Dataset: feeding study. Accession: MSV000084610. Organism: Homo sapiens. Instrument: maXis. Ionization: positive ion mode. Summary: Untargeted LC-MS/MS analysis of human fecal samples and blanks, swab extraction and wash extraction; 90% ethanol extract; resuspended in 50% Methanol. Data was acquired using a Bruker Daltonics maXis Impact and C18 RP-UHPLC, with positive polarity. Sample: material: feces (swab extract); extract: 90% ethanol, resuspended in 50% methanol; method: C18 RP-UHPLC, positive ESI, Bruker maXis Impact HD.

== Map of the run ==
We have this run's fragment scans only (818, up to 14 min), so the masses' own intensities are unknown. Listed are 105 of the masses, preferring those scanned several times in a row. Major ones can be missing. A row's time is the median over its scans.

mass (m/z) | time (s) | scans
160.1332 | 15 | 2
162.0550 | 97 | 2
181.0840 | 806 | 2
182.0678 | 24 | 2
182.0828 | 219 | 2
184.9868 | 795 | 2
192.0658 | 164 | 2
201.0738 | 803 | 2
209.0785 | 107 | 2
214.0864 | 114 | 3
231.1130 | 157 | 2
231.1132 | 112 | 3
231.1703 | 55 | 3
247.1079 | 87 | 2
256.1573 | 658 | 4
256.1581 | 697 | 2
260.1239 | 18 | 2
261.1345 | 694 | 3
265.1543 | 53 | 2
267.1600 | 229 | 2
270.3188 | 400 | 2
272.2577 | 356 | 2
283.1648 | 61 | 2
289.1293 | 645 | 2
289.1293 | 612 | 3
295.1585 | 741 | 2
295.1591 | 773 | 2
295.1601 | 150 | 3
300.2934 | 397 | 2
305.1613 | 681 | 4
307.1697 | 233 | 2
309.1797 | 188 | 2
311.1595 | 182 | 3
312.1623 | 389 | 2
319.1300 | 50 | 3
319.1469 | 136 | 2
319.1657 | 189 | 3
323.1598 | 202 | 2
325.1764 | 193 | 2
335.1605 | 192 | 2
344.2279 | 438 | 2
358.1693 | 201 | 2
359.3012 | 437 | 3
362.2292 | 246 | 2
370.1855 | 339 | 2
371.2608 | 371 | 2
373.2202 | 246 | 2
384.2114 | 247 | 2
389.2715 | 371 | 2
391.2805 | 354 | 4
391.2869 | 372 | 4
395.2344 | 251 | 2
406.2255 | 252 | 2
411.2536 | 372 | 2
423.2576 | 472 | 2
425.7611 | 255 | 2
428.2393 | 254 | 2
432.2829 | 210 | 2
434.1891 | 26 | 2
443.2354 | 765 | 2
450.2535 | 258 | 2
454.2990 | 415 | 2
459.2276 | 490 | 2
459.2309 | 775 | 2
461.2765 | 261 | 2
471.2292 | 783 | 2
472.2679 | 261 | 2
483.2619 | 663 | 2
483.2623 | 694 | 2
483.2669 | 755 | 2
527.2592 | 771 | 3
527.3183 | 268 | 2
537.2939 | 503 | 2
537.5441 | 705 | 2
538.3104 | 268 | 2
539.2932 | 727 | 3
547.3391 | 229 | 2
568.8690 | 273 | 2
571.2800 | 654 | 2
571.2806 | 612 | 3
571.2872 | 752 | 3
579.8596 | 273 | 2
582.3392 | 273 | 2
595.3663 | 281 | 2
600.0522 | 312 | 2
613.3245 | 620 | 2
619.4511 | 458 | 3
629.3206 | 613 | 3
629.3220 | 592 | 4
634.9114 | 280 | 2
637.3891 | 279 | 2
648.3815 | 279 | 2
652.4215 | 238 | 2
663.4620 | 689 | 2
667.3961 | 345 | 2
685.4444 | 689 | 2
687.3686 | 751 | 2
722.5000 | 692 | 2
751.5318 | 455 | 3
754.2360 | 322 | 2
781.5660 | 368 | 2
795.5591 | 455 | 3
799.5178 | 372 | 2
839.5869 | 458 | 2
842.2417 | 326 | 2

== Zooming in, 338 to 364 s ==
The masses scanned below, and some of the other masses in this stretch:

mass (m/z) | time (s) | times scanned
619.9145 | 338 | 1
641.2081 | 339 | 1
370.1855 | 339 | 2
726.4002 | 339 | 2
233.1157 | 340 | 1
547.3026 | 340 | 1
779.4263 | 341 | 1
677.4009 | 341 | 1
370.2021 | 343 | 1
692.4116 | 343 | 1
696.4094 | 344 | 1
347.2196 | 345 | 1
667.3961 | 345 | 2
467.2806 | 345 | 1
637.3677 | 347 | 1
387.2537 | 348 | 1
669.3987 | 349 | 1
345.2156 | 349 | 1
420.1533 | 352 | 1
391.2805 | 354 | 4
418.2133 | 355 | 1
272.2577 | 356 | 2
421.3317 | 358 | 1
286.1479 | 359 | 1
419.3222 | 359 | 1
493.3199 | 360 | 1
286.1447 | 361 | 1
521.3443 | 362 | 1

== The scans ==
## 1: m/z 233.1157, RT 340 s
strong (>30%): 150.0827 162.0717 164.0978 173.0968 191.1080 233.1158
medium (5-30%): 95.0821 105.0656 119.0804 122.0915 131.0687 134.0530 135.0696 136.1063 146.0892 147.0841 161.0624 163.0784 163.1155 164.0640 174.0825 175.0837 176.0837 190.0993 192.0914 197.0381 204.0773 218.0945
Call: The ion is C12H18NaO3+. Another ion of the same compound would help confirm this. Some main peaks are unassigned, so the spectrum may be mixed.

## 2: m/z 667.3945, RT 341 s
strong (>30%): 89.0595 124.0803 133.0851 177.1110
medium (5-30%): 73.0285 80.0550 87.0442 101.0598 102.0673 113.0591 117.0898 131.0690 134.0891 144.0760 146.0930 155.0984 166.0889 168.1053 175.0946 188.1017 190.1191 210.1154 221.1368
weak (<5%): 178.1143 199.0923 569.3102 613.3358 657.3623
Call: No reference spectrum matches. Formula: undetermined. Fragments with one fitting formula: 144.0760 C5H10N3O2+, 89.0595 C4H9O2+, 87.0442 C4H7O2+, 73.0285 C3H5O2+.

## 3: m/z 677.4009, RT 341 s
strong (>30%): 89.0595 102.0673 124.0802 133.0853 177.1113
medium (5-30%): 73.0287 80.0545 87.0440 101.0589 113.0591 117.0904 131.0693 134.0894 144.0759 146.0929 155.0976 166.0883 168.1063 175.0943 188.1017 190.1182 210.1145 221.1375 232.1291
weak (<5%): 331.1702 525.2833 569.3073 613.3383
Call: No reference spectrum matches. Formula: undetermined. Fragments with one fitting formula: 144.0759 C5H10N3O2+, 89.0595 C4H9O2+, 87.0440 C4H7O2+, 73.0287 C3H5O2+.

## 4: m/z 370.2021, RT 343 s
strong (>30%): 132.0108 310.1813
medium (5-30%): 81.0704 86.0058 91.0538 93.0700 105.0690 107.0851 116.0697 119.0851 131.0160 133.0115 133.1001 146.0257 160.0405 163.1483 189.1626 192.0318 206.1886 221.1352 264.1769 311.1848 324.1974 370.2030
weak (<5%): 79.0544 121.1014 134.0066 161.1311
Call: Ion C19H32NO4S+, likely [M+H]+ of C19H31NO4S; structure open. Confidence 0.87. Likely class: Carboxylic acids and derivatives.
Peak formulas, by exact mass: 79.0544 = C6H7+; 81.0704 = C6H9+; 86.0058 = C3H4NS+; 91.0538 = C7H7+; 93.0700 = C7H9+; 105.0690 = C8H9+; 107.0851 = C8H11+; 116.0697 = C5H10NO2+; 119.0851 = C9H11+; 121.1014 = C9H13+; 131.0160 = C5H7O2S+; 132.0108 = C4H6NO2S+; 133.1001 = C10H13+; 134.0066 = C7H4NS+; 160.0405 = C9H6NO2+; 163.1483 = C12H19+; 189.1626 = C14H21+ loss of C5H11NO4S; 192.0318 = C6H10NO4S+ loss of C13H22; 221.1352 = C14H21S+ loss of C5H11NO4; 324.1974 = C18H30NO2S+ loss of CH2O2; 370.2030 = C19H32NO4S+ precursor

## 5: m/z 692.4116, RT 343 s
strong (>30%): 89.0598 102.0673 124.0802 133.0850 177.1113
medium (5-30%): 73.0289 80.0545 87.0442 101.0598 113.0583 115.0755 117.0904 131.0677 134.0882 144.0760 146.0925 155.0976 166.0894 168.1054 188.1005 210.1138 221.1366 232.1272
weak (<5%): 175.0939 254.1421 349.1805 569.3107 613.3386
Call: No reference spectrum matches. Formula: undetermined. Fragments with one fitting formula: 144.0760 C5H10N3O2+, 89.0598 C4H9O2+, 87.0442 C4H7O2+, 73.0289 C3H5O2+.

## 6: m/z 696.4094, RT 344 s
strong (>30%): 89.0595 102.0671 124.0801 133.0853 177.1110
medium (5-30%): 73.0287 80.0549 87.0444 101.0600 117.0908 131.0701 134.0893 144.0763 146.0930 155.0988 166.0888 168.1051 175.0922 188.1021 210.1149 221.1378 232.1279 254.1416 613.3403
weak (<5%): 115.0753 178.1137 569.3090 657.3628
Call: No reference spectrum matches. Formula: undetermined. Fragments with one fitting formula: 89.0595 C4H9O2+, 87.0444 C4H7O2+, 73.0287 C3H5O2+.

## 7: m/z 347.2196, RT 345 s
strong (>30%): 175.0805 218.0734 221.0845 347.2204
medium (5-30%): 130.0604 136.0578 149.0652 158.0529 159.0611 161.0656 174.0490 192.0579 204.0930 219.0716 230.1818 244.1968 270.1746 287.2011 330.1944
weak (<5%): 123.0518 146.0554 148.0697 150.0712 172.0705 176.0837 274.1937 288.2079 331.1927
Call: Best ion formula, uncertain: C21H31O4+. This scan alone may not settle the call. Some main peaks are unassigned, so the spectrum may be mixed.

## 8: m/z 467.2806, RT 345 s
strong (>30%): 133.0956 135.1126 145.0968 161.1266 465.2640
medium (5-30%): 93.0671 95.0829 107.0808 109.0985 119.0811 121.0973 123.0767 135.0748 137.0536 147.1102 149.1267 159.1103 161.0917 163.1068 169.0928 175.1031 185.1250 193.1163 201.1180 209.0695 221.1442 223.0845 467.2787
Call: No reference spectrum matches. Formula: undetermined. Fragments with one fitting formula: 163.1068 C6H15N2O3+, 161.0917 C6H13N2O3+, 145.0968 C6H13N2O2+, 119.0811 C4H11N2O2+, 107.0808 C3H11N2O2+.

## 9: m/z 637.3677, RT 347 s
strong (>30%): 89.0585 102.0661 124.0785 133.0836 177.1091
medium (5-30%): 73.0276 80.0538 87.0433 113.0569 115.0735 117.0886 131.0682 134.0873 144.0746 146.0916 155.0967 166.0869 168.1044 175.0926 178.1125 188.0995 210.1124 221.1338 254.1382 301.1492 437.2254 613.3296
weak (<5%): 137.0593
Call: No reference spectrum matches. Formula: undetermined. Fragments with one fitting formula: 146.0916 C5H12N3O2+, 89.0585 C4H9O2+, 87.0433 C4H7O2+, 73.0276 C3H5O2+.

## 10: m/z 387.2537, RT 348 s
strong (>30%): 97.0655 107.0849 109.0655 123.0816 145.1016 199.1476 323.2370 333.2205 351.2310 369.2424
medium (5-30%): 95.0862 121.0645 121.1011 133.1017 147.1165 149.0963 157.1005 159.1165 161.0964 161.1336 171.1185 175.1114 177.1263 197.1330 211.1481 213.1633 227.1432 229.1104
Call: Ion C24H35O4+, likely [M+H]+ of C24H34O4; structure open. Confidence 0.93. Likely class: Steroids and steroid derivatives.
Ranked candidates for C24H34O4 [M+H]+: 3,12-Dioxochol-4-en-24-oic Acid, CC(CCC(=O)O)C1CCC2C3CCC4=CC(=O)CCC4(C)C3CC(=O)C12C, p=0.39; none of these, p=0.61
Peak formulas, by exact mass: 95.0862 = C7H11+; 97.0655 = C6H9O+; 107.0849 = C8H11+; 109.0655 = C7H9O+; 121.0645 = C8H9O+; 121.1011 = C9H13+; 123.0816 = C8H11O+; 133.1017 = C10H13+; 145.1016 = C11H13+; 147.1165 = C11H15+; 149.0963 = C10H13O+; 157.1005 = C12H13+; 159.1165 = C12H15+; 161.0964 = C11H13O+; 161.1336 = C12H17+; 171.1185 = C13H15+; 175.1114 = C12H15O+; 177.1263 = C12H17O+; 197.1330 = C15H17+ loss of C9H18O4; 199.1476 = C15H19+ loss of C9H16O4; 211.1481 = C16H19+ loss of C8H16O4; 213.1633 = C16H21+ loss of C8H14O4; 227.1432 = C16H19O+ loss of C8H16O3; 323.2370 = C23H31O+ loss of CH2O2 + H2O; 333.2205 = C24H29O+ loss of 3 H2O; 351.2310 = C24H31O2+ loss of 2 H2O; 369.2424 = C24H33O3+ loss of H2O

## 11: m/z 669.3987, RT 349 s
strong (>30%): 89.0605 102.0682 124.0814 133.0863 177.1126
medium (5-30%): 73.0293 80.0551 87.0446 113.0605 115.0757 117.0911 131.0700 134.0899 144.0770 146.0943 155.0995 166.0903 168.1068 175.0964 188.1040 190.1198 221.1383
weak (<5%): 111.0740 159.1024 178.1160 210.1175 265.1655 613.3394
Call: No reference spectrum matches. Formula: undetermined. Fragments with one fitting formula: 89.0605 C4H9O2+, 87.0446 C4H7O2+, 73.0293 C3H5O2+.

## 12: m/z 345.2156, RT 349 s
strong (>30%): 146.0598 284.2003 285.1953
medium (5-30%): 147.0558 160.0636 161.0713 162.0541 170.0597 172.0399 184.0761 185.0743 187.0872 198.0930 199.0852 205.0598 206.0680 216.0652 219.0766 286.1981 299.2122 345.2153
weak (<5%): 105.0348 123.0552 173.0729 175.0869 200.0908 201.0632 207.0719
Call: Ion C20H29N2O3+, likely [M+H]+ of C20H28N2O3; structure open. Confidence 0.84.
Peak formulas, by exact mass: 105.0348 = C7H5O+; 146.0598 = C9H8NO+ loss of C11H21NO2; 147.0558 = C8H7N2O+ loss of C12H22O2; 161.0713 = C9H9N2O+ loss of C11H20O2; 162.0541 = C9H8NO2+ loss of C11H21NO; 170.0597 = C11H8NO+ loss of C9H21NO2; 172.0399 = C10H6NO2+ loss of C10H23NO; 175.0869 = C10H11N2O+ loss of C10H18O2; 184.0761 = C12H10NO+ loss of C8H19NO2; 187.0872 = C11H11N2O+ loss of C9H18O2; 198.0930 = C13H12NO+ loss of C7H17NO2; 205.0598 = C10H9N2O3+ loss of C10H20; 216.0652 = C12H10NO3+ loss of C8H19N; 219.0766 = C11H11N2O3+ loss of C9H18; 284.2003 = C19H26NO+ loss of CH3NO2; 285.1953 = C18H25N2O+ loss of C2H4O2; 299.2122 = C19H27N2O+ loss of CH2O2; 345.2153 = C20H29N2O3+ precursor

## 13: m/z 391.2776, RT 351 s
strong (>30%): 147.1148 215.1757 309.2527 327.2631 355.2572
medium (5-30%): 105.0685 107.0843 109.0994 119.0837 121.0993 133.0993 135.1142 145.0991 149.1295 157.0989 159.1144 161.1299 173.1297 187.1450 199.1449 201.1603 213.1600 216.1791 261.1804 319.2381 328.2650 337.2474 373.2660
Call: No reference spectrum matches. Formula: undetermined. Losses from the precursor: H2O to 373.2660, 2 H2O to 355.2572, 3 H2O to 337.2474, CH2O2 + H2O to 327.2631.

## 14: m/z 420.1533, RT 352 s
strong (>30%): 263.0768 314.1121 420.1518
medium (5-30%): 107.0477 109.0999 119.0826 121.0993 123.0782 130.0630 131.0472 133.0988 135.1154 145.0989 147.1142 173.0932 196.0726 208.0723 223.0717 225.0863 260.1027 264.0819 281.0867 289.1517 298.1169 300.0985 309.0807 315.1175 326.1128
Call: Ion C21H21F3N3O3+; neutral C21H20F3N3O3, RDBE 12; structure open.
Peak formulas, by exact mass: 119.0826 = C4H11N2O2+; 133.0988 = C5H13N2O2+; 147.1142 = C6H15N2O2+; 173.0932 = C7H13N2O3+; 196.0726 = C8H10N3O3+; 208.0723 = C9H10N3O3+; 223.0717 = C13H10F3+ loss of C8H11N3O3; 225.0863 = C8H12F3N2O2+ loss of C13H9NO; 289.1517 = C17H19F2N2+ loss of C4H2FNO3; 420.1518 = C21H21F3N3O3+ precursor

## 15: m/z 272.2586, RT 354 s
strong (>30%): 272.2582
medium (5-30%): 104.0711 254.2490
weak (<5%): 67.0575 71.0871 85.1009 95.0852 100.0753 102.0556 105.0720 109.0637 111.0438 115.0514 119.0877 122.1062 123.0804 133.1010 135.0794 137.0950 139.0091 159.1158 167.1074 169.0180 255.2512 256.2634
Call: [M+H]+ of C16H33NO2; probably 2-(Dodecyldimethylammonio)acetate, CCCCCCCCCCCC[N+](C)(C)CC(=O)[O-] or a near isomer. Confidence 0.75. Likely class: Carboxylic acids and derivatives.
Peak formulas, by exact mass: 100.0753 = C5H10NO+ loss of C11H24O; 102.0556 = C4H8NO2+ loss of C12H26; 104.0711 = C4H10NO2+ loss of C12H24; 123.0804 = C8H11O+; 254.2490 = C16H32NO+ loss of H2O; 272.2582 = C16H34NO2+ precursor

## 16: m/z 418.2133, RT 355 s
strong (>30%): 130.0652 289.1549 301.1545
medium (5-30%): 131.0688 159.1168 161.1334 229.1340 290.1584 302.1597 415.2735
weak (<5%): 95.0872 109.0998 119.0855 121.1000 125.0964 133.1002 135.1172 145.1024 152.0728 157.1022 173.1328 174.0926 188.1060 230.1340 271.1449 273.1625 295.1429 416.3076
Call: Ion C25H28N3O3+, likely [M+H]+ of C25H27N3O3; structure open. Confidence 0.86.
Peak formulas, by exact mass: 130.0652 = C9H8N+; 145.1024 = C11H13+; 159.1168 = C12H15+; 161.1334 = C12H17+; 229.1340 = C14H17N2O+ loss of C11H11NO2; 271.1449 = C16H19N2O2+ loss of C9H9NO; 289.1549 = C16H21N2O3+ loss of C9H7N; 295.1429 = C18H19N2O2+ loss of C7H9NO; 301.1545 = C17H21N2O3+ loss of C8H7N

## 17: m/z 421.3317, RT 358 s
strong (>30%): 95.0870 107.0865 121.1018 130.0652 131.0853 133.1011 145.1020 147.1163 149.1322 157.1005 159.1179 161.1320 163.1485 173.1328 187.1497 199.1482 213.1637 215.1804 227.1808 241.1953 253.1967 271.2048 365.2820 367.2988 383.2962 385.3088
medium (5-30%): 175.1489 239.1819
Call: The ion is C26H45O4+. Confidence 1.00. Likely class: Steroids and steroid derivatives.
Peak formulas, by exact mass: 95.0870 = C7H11+; 107.0865 = C8H11+; 121.1018 = C9H13+; 131.0853 = C10H11+; 133.1011 = C10H13+; 145.1020 = C11H13+; 147.1163 = C11H15+; 149.1322 = C11H17+; 157.1005 = C12H13+; 159.1179 = C12H15+; 161.1320 = C12H17+; 163.1485 = C12H19+; 173.1328 = C13H17+; 175.1489 = C13H19+; 187.1497 = C14H19+; 199.1482 = C15H19+; 213.1637 = C16H21+; 215.1804 = C16H23+; 227.1808 = C17H23+; 367.2988 = C26H39O+ loss of 3 H2O; 385.3088 = C26H41O2+ loss of 2 H2O

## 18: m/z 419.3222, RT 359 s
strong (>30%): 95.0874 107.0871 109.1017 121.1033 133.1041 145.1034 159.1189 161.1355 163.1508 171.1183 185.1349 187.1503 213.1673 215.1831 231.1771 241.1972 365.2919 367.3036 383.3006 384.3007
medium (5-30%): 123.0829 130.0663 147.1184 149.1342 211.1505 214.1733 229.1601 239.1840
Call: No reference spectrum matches. Formula: undetermined. Losses from the precursor: 2 H2O to 383.3006, 3 H2O to 365.2919. Fragments with one fitting formula: 130.0663 C9H8N+, 109.1017 C8H13+, 107.0871 C8H11+.

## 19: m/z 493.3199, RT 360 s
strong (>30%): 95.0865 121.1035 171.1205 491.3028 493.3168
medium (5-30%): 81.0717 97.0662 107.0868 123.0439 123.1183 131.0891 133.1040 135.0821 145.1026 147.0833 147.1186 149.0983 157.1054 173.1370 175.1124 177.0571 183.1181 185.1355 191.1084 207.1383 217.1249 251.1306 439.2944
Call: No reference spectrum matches. Formula: undetermined. Fragments with one fitting formula: 145.1026 C11H13+, 123.1183 C9H15+, 107.0868 C8H11+, 97.0662 C6H9O+, 95.0865 C7H11+.

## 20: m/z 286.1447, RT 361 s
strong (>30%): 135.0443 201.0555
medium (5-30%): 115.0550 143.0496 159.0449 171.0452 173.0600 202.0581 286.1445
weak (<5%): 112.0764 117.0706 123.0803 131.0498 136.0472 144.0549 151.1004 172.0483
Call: Level 2: Piperine | C17H19NO3 | [M+H]+ | O=C(C=CC=Cc1ccc2c(c1)OCO2)N1CCCCC1. Compound class: Alkaloids and derivatives.
Peak formulas, by exact mass: 112.0764 = C6H10NO+ loss of C11H10O2; 115.0550 = C9H7+ loss of C8H13NO3; 117.0706 = C9H9+ loss of C8H11NO3; 131.0498 = C9H7O+ loss of C8H13NO2; 135.0443 = C8H7O2+ loss of C9H13NO; 143.0496 = C10H7O+ loss of C7H13NO2; 159.0449 = C10H7O2+ loss of C7H13NO; 171.0452 = C11H7O2+ loss of C6H13NO; 173.0600 = C11H9O2+ loss of C6H11NO; 201.0555 = C12H9O3+ loss of C5H11N; 286.1445 = C17H20NO3+ precursor

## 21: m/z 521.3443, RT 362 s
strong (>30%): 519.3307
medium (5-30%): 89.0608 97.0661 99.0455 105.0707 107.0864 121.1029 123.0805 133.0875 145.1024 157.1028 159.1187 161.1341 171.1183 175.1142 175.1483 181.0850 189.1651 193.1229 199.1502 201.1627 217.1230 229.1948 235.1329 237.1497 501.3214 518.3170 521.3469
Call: Best ion formula, uncertain: C30H50O5P+. This scan alone may not settle the call.

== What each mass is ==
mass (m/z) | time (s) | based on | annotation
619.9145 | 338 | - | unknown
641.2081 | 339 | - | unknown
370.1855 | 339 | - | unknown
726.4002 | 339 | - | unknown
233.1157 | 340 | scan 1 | probably C12H18NaO3+ (the spectrum may be mixed)
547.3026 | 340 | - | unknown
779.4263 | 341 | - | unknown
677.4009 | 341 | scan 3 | unknown
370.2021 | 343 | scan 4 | probably C19H31NO4S [M+H]+
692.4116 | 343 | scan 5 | unknown
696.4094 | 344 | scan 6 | unknown
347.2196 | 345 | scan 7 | tentatively C21H31O4+ (the spectrum may be mixed)
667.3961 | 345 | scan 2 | unknown
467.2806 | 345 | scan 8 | unknown
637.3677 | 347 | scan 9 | unknown
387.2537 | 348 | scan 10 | probably C24H34O4 [M+H]+
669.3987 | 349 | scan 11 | unknown
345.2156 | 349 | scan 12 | probably C20H28N2O3 [M+H]+
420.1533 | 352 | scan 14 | C21H21F3N3O3+
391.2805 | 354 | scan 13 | unknown
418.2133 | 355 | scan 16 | probably C25H27N3O3 [M+H]+
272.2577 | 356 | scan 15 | likely 2-(Dodecyldimethylammonio)acetate or an isomer, C16H33NO2 [M+H]+, usually a lab contaminant
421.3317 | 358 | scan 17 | C26H45O4+
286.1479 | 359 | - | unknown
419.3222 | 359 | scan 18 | unknown
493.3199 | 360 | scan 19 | unknown
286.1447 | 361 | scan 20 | putatively Piperine, C17H19NO3 [M+H]+
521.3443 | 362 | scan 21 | tentatively C30H50O5P+